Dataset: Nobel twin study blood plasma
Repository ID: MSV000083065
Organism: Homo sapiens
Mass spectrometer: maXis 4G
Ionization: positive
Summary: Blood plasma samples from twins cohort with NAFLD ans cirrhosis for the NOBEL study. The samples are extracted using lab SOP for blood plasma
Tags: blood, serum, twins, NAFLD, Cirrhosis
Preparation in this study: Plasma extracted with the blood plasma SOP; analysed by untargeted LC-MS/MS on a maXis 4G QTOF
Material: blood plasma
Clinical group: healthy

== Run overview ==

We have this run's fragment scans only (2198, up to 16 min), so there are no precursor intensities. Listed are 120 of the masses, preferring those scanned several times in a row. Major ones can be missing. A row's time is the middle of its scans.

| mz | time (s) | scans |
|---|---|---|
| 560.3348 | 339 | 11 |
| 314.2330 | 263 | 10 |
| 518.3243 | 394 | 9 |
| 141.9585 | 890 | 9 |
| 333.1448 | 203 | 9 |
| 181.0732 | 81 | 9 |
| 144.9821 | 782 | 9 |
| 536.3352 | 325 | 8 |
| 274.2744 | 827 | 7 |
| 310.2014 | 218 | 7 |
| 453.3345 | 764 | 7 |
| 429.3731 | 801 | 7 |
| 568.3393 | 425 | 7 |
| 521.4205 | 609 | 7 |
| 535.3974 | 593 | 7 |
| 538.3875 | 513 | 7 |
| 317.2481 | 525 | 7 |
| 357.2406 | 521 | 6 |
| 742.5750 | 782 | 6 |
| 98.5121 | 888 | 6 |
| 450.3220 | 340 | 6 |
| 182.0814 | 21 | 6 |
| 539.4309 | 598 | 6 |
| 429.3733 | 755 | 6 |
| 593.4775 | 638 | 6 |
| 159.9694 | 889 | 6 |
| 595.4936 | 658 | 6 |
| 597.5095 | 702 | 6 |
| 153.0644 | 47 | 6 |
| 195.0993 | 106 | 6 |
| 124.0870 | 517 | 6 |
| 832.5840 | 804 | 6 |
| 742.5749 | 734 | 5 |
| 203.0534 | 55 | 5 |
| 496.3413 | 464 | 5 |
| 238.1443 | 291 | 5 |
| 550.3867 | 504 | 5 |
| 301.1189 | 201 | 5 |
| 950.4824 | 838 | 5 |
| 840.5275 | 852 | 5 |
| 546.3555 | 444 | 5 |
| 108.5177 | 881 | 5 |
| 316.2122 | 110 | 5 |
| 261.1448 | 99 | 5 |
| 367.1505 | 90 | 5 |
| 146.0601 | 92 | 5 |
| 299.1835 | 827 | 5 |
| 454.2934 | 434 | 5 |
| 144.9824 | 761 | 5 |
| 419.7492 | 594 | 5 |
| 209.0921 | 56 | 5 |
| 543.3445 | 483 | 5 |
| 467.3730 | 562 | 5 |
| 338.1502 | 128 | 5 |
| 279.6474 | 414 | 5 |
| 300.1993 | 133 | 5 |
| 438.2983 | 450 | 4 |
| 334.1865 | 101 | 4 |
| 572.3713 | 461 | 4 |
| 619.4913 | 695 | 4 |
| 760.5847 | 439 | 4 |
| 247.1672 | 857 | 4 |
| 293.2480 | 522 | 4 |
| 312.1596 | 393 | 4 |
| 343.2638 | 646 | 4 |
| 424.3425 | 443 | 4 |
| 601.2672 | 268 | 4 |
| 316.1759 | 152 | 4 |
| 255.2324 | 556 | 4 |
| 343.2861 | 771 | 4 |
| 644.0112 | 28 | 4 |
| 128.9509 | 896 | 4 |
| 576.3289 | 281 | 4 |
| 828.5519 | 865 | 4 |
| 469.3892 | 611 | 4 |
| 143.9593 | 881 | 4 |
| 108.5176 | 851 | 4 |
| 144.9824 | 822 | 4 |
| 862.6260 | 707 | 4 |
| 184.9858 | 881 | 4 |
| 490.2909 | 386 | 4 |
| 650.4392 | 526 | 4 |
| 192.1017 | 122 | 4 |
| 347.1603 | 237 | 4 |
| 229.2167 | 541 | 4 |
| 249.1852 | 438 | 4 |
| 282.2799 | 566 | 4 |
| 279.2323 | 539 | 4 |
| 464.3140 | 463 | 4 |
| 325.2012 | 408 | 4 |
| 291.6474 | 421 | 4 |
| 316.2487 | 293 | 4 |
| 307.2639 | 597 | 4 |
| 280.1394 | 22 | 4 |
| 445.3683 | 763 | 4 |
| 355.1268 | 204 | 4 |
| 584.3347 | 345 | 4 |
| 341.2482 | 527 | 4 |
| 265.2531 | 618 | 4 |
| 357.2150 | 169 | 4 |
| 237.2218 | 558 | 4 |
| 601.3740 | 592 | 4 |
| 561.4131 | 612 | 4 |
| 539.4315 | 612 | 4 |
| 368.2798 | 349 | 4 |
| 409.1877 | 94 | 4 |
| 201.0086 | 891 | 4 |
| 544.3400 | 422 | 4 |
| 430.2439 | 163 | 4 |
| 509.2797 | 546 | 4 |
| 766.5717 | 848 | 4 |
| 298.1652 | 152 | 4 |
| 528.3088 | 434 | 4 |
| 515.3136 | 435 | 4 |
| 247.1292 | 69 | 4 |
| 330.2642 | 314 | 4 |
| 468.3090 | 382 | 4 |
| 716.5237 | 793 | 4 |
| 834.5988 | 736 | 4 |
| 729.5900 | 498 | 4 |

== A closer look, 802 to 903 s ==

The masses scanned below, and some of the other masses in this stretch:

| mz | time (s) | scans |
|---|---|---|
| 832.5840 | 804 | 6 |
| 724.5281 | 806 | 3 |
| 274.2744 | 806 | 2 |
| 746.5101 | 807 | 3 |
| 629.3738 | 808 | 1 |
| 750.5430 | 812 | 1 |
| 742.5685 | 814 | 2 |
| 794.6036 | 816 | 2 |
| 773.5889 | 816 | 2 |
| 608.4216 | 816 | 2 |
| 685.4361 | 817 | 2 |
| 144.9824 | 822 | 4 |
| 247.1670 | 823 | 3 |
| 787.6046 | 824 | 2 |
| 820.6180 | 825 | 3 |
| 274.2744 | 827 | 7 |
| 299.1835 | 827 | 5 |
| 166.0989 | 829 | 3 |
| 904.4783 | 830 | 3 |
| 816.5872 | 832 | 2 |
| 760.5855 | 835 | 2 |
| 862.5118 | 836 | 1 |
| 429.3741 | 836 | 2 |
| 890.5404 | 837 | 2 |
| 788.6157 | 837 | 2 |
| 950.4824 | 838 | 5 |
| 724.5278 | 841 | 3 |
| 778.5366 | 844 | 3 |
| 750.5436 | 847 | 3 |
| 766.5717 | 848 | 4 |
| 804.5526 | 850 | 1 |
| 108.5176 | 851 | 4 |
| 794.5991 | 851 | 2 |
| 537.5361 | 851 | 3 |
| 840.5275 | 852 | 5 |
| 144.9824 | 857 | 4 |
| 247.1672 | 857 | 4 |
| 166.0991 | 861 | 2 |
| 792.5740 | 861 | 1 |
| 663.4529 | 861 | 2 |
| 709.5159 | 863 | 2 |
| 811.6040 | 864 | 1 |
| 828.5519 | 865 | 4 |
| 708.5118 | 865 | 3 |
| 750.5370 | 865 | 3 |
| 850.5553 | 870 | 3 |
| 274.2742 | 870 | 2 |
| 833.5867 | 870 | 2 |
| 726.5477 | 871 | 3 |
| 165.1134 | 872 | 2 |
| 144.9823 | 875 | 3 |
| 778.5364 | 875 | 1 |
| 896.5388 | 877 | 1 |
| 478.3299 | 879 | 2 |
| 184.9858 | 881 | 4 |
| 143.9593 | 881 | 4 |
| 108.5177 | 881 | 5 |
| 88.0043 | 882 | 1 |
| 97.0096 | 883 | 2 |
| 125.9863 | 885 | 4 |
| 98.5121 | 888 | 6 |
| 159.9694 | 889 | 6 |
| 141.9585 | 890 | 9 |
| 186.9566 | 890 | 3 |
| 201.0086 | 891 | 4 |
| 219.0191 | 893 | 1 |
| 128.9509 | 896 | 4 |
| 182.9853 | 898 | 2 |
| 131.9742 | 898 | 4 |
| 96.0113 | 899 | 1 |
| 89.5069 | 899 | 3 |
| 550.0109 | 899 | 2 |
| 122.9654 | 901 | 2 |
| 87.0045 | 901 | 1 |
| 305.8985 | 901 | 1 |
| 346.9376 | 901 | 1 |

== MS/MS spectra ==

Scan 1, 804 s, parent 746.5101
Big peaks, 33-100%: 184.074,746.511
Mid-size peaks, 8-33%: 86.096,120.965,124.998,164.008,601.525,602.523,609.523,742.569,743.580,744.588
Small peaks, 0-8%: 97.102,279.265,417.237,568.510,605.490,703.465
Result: Tentative composition C43H73NO7P+. A better scan would help confirm this. Estimated probability 0.70.
Fragment ions:
  86.096 C5H12N+
  97.102 C7H13+
  184.074 C5H15NO4P+
  568.510 C38H66NO2+ (C5H7O5P lost)
  609.523 C41H69O3+ (C2H4NO4P lost)
  746.511 precursor

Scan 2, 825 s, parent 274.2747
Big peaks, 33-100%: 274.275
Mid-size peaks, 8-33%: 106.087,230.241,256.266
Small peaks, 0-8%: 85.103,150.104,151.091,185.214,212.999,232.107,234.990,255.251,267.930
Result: Composition C16H36NO2+; not identified further. A better scan would help confirm this.

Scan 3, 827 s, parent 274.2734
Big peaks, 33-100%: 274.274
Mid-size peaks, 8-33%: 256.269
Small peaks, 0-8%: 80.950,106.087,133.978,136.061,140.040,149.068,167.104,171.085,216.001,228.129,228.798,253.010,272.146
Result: Tentative composition C16H36NO2+. A better scan would help confirm this.

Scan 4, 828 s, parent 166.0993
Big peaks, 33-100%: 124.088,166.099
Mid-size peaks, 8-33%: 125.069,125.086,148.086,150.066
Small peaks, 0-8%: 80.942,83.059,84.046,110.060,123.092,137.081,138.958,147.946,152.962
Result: Precursor loses C2H2O to 124.088. By mass alone: 123.092 C7H11N2+.

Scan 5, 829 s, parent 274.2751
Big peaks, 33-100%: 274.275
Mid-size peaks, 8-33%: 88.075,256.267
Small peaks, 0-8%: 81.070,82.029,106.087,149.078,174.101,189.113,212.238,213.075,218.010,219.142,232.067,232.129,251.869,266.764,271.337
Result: Composition C16H36NO2+; not identified further. A better scan would help confirm this.

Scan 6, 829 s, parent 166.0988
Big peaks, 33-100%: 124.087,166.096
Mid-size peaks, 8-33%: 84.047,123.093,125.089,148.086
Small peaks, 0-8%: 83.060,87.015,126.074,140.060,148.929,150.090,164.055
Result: Precursor loses HNCO to 123.093. By mass alone: 124.087 C6H10N3+.

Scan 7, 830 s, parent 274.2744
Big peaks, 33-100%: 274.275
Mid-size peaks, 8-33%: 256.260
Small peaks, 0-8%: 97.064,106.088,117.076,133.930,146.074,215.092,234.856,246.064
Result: Tentative composition C16H36NO2+.

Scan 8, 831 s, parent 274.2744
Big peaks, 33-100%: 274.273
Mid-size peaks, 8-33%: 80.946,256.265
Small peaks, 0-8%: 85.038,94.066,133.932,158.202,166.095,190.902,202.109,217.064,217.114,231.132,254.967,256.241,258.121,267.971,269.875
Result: Tentative composition C16H36NO2+.

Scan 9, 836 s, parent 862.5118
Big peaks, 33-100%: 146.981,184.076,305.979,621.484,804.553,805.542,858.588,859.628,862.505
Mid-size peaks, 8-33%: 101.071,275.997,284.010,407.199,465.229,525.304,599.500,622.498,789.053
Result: By mass alone: 101.071 C4H9N2O+.

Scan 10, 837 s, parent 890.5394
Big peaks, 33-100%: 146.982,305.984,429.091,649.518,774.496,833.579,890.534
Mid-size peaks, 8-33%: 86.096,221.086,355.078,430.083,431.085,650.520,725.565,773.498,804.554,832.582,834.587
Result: By mass alone: 86.096 C5H12N+. Commonly read as 86.096 (leucine or isoleucine immonium), though other structures fit.

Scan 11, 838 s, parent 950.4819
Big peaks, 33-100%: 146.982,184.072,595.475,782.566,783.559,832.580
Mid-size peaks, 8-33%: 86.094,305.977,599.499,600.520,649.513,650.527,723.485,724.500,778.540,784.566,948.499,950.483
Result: Unknown.

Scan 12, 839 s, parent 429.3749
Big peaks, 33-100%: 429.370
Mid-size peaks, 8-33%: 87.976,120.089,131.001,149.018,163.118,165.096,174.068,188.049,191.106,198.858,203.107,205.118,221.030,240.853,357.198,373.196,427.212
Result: Tentative composition C29H49O2+. A better scan would help confirm this. Some main peaks are unassigned, so the spectrum may be mixed.

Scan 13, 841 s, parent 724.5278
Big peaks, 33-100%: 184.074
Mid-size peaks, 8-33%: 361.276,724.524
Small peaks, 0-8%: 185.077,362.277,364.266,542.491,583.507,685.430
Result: Tentative composition C41H75NO7P+.
Fragment ions:
  184.074 C5H15NO4P+
  361.276 C26H35N+•
  583.507 C39H67O3+ (C2H8NO4P lost)
  724.524 precursor

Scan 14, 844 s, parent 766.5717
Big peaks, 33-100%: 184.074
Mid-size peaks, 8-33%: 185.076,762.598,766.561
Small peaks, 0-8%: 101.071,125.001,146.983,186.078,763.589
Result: Tentative composition C44H81NO7P+. A better scan would help confirm this. Estimated probability 0.88.
Fragment ions:
  184.074 C5H15NO4P+

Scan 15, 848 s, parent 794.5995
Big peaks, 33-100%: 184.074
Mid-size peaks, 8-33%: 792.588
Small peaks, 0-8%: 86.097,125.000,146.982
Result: Tentative composition C46H83NO7P+. What was isolated is the M+2 isotope of that ion.

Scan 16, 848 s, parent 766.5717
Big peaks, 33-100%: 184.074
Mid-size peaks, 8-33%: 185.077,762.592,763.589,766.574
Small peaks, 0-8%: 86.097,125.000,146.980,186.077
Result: Composition C44H81NO7P+; not identified further. A better scan would help confirm this. Estimated probability 0.94.
Fragment ions:
  86.097 C5H12N+
  125.000 C2H6O4P+
  184.074 C5H15NO4P+
  766.574 precursor

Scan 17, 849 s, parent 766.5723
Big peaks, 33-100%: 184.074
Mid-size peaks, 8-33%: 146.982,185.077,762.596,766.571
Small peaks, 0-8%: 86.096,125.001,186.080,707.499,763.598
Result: Composition C44H81NO7P+; not identified further. Estimated probability 0.94. Class: Glycerophospholipids. A better scan would help confirm this.
Fragment ions:
  86.096 C5H12N+
  125.001 C2H6O4P+
  184.074 C5H15NO4P+
  707.499 C41H72O7P+ (C3H9N lost)
  766.571 precursor

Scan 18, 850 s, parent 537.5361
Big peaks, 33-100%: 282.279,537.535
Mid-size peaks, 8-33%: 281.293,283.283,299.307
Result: Ion C34H69N2O2+, likely [M+H]+ of C34H68N2O2; structure open. A better scan would help confirm this. Estimated probability 0.77.
Chance of each structure for C34H68N2O2 [M+H]+:
  N-[2-(hexadecanoylamino)ethyl]hexadecanamide, CCCCCCCCCCCCCCCC(=O)NCCNC(=O)CCCCCCCCCCCCCCC: 24%
  2-hexyl-N-[2-(2-hexyldecanoylamino)ethyl]decanamide, CCCCCCCCC(CCCCCC)C(=O)NCCNC(=O)C(CCCCCC)CCCCCCCC: 5%
  not listed: 71%
Fragment ions:
  282.279 C18H36NO+
  537.535 precursor

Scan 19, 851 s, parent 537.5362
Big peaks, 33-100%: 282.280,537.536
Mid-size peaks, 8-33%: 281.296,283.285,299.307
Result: Ion C34H69N2O2+, likely [M+H]+ of C34H68N2O2; structure open. A better scan would help confirm this. Estimated probability 0.77.
Chance of each structure for C34H68N2O2 [M+H]+:
  N-[2-(hexadecanoylamino)ethyl]hexadecanamide, CCCCCCCCCCCCCCCC(=O)NCCNC(=O)CCCCCCCCCCCCCCC: 24%
  2-hexyl-N-[2-(2-hexyldecanoylamino)ethyl]decanamide, CCCCCCCCC(CCCCCC)C(=O)NCCNC(=O)C(CCCCCC)CCCCCCCC: 5%
  not listed: 71%
Fragment ions:
  281.296 C18H37N2+
  282.280 C18H36NO+
  537.536 precursor

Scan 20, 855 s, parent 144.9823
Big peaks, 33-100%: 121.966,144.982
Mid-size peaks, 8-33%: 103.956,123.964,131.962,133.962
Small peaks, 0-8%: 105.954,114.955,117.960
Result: Reads as inorganic or metal-containing ion. Estimated probability 0.80.

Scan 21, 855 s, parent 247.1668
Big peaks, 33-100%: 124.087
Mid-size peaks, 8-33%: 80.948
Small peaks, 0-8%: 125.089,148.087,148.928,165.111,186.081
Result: Tentative composition C12H19N6+. A better scan would help confirm this. Estimated probability 0.90.
Fragment ions:
  124.087 C6H10N3+ (C6H9N3 lost)
  148.087 C8H10N3+ (C4H9N3 lost)

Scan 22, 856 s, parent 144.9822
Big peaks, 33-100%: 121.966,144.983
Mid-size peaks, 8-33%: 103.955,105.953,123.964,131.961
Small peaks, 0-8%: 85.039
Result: Reads as inorganic or metal-containing ion. Estimated probability 0.80.

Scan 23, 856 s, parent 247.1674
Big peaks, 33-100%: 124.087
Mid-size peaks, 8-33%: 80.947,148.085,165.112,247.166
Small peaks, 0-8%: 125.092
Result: Tentative composition C12H19N6+. A better scan would help confirm this. Estimated probability 0.89.
Fragment ions:
  124.087 C6H10N3+ (C6H9N3 lost)
  247.166 precursor

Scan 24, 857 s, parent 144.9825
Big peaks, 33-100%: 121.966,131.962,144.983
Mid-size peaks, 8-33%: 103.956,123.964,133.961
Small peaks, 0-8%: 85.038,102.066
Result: Reads as inorganic or metal-containing ion. Estimated probability 0.80.

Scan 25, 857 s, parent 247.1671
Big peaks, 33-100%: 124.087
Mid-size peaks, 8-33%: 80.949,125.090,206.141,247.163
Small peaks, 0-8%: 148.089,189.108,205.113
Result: Composition C12H19N6+; not identified further. A better scan would help confirm this. Estimated probability 0.97.
Fragment ions:
  124.087 C6H10N3+ (C6H9N3 lost)

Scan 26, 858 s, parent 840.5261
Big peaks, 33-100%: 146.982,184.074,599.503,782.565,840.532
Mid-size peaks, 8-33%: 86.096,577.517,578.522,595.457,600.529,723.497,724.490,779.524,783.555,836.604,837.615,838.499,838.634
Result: By mass alone: 86.096 C5H12N+.

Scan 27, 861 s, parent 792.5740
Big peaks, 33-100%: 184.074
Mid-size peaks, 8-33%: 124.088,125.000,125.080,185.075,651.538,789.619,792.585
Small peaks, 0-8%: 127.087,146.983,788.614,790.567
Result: Ion C42H83NO10P+, likely [M+H]+ of C42H82NO10P; structure open. Estimated probability 0.77.
Fragment ions:
  125.000 C2H6O4P+
  184.074 C5H15NO4P+

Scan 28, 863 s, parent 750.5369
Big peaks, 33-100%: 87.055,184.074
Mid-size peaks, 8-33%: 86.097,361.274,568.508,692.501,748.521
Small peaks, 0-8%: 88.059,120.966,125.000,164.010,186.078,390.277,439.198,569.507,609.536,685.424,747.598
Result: By mass alone: 87.055 C3H7N2O+, 86.097 C5H12N+.

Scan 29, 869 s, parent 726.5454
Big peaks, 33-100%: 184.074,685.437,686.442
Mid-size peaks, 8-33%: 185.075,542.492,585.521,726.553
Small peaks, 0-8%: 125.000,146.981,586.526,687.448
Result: Tentative composition C41H77NO7P+. A better scan would help confirm this.

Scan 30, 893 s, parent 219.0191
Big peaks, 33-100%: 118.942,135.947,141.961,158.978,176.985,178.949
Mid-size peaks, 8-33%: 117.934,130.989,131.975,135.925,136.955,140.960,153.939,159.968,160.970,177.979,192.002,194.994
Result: Reads as inorganic or metal-containing ion. Estimated probability 0.65.

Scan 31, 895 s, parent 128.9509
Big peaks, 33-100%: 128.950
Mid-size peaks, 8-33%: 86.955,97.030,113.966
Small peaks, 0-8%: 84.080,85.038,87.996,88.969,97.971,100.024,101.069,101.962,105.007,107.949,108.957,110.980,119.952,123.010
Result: Reads as inorganic or metal-containing ion. Estimated probability 0.65.

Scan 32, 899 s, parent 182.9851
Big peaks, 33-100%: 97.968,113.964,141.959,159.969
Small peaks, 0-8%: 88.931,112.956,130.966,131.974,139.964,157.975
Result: Reads as inorganic or metal-containing ion. Estimated probability 0.80.

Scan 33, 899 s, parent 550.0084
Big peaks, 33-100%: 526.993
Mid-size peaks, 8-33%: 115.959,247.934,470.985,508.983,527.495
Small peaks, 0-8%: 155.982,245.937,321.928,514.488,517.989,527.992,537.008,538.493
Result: Reads as inorganic or metal-containing ion. Estimated probability 0.80.

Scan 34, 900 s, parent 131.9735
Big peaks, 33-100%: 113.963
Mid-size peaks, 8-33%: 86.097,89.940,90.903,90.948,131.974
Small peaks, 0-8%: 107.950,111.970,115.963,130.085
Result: Reads as inorganic or metal-containing ion. Estimated probability 0.80.

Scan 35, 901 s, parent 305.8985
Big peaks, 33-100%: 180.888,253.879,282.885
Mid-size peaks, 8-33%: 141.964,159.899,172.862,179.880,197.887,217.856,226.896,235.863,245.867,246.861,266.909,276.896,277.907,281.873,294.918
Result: Reads as inorganic or metal-containing ion. Estimated probability 0.65.

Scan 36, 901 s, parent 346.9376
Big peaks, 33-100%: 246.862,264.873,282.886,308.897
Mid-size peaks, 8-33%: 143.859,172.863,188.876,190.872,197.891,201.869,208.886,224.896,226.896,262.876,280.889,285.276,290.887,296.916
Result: Reads as inorganic or metal-containing ion. Estimated probability 0.65.

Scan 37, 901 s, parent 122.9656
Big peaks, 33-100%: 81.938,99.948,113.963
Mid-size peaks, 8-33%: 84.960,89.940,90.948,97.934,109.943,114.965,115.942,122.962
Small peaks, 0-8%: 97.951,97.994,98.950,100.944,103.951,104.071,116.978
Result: Reads as inorganic or metal-containing ion. Estimated probability 0.80.

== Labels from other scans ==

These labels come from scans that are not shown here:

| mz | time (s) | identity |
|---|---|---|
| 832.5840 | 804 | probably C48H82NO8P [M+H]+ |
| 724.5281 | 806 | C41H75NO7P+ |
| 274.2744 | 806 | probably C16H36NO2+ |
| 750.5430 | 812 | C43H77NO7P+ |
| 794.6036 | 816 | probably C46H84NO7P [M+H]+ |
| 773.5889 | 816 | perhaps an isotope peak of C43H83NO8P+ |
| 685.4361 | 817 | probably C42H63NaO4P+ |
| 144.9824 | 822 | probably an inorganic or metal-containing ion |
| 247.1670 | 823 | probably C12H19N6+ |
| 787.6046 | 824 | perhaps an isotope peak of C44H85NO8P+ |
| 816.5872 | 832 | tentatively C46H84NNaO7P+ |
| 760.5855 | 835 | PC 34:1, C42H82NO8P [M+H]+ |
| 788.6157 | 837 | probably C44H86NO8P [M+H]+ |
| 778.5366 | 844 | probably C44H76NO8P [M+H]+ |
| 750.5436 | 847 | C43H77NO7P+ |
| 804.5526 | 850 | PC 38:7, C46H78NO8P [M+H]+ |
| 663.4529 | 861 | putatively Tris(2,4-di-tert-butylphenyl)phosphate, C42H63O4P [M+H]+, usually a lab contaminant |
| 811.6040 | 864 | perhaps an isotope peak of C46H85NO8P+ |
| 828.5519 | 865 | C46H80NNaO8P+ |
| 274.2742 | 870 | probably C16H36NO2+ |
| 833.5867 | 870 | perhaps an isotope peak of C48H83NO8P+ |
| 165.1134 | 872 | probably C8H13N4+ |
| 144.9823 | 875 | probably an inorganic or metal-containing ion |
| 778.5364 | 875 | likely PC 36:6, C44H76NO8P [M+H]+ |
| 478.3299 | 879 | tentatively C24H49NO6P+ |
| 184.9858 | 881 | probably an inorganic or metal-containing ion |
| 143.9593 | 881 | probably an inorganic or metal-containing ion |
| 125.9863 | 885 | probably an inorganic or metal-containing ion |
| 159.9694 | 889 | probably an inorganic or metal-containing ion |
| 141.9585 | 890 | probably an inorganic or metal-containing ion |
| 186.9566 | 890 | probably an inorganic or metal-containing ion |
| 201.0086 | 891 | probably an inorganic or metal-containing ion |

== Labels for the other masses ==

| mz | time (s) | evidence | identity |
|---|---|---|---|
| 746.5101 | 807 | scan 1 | tentatively C43H73NO7P+ |
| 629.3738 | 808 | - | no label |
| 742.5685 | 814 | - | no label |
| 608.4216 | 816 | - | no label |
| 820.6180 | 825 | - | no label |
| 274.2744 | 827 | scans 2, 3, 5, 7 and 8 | probably C16H36NO2+ |
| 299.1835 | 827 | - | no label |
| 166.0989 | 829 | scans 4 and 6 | no label |
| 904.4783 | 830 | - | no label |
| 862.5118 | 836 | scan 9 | no label |
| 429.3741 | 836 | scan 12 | tentatively C29H49O2+ (the spectrum may be mixed) |
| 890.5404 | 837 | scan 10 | no label |
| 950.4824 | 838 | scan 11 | no label |
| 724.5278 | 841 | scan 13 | tentatively C41H75NO7P+ |
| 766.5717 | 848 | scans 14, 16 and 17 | tentatively C44H81NO7P+ |
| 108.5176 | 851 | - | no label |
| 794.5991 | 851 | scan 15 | perhaps an isotope peak of C46H83NO7P+ |
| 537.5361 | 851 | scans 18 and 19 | probably C34H68N2O2 [M+H]+ |
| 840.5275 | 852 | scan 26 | no label |
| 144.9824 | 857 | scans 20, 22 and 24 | probably an inorganic or metal-containing ion |
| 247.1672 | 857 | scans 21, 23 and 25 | tentatively C12H19N6+ |
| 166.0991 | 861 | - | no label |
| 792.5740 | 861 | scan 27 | probably C42H82NO10P [M+H]+ |
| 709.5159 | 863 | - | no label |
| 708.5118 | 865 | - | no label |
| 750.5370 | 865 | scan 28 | no label |
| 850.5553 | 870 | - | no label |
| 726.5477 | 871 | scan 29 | tentatively C41H77NO7P+ |
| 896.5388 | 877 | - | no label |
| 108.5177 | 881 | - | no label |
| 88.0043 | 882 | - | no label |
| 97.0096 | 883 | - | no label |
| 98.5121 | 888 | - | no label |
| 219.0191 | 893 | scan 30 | probably an inorganic or metal-containing ion |
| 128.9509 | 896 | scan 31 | probably an inorganic or metal-containing ion |
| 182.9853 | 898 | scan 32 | probably an inorganic or metal-containing ion |
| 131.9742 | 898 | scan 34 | probably an inorganic or metal-containing ion |
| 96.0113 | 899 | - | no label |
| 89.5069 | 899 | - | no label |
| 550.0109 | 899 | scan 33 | probably an inorganic or metal-containing ion |
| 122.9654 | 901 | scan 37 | probably an inorganic or metal-containing ion |
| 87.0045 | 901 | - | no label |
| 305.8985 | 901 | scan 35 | probably an inorganic or metal-containing ion |
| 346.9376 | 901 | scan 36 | probably an inorganic or metal-containing ion |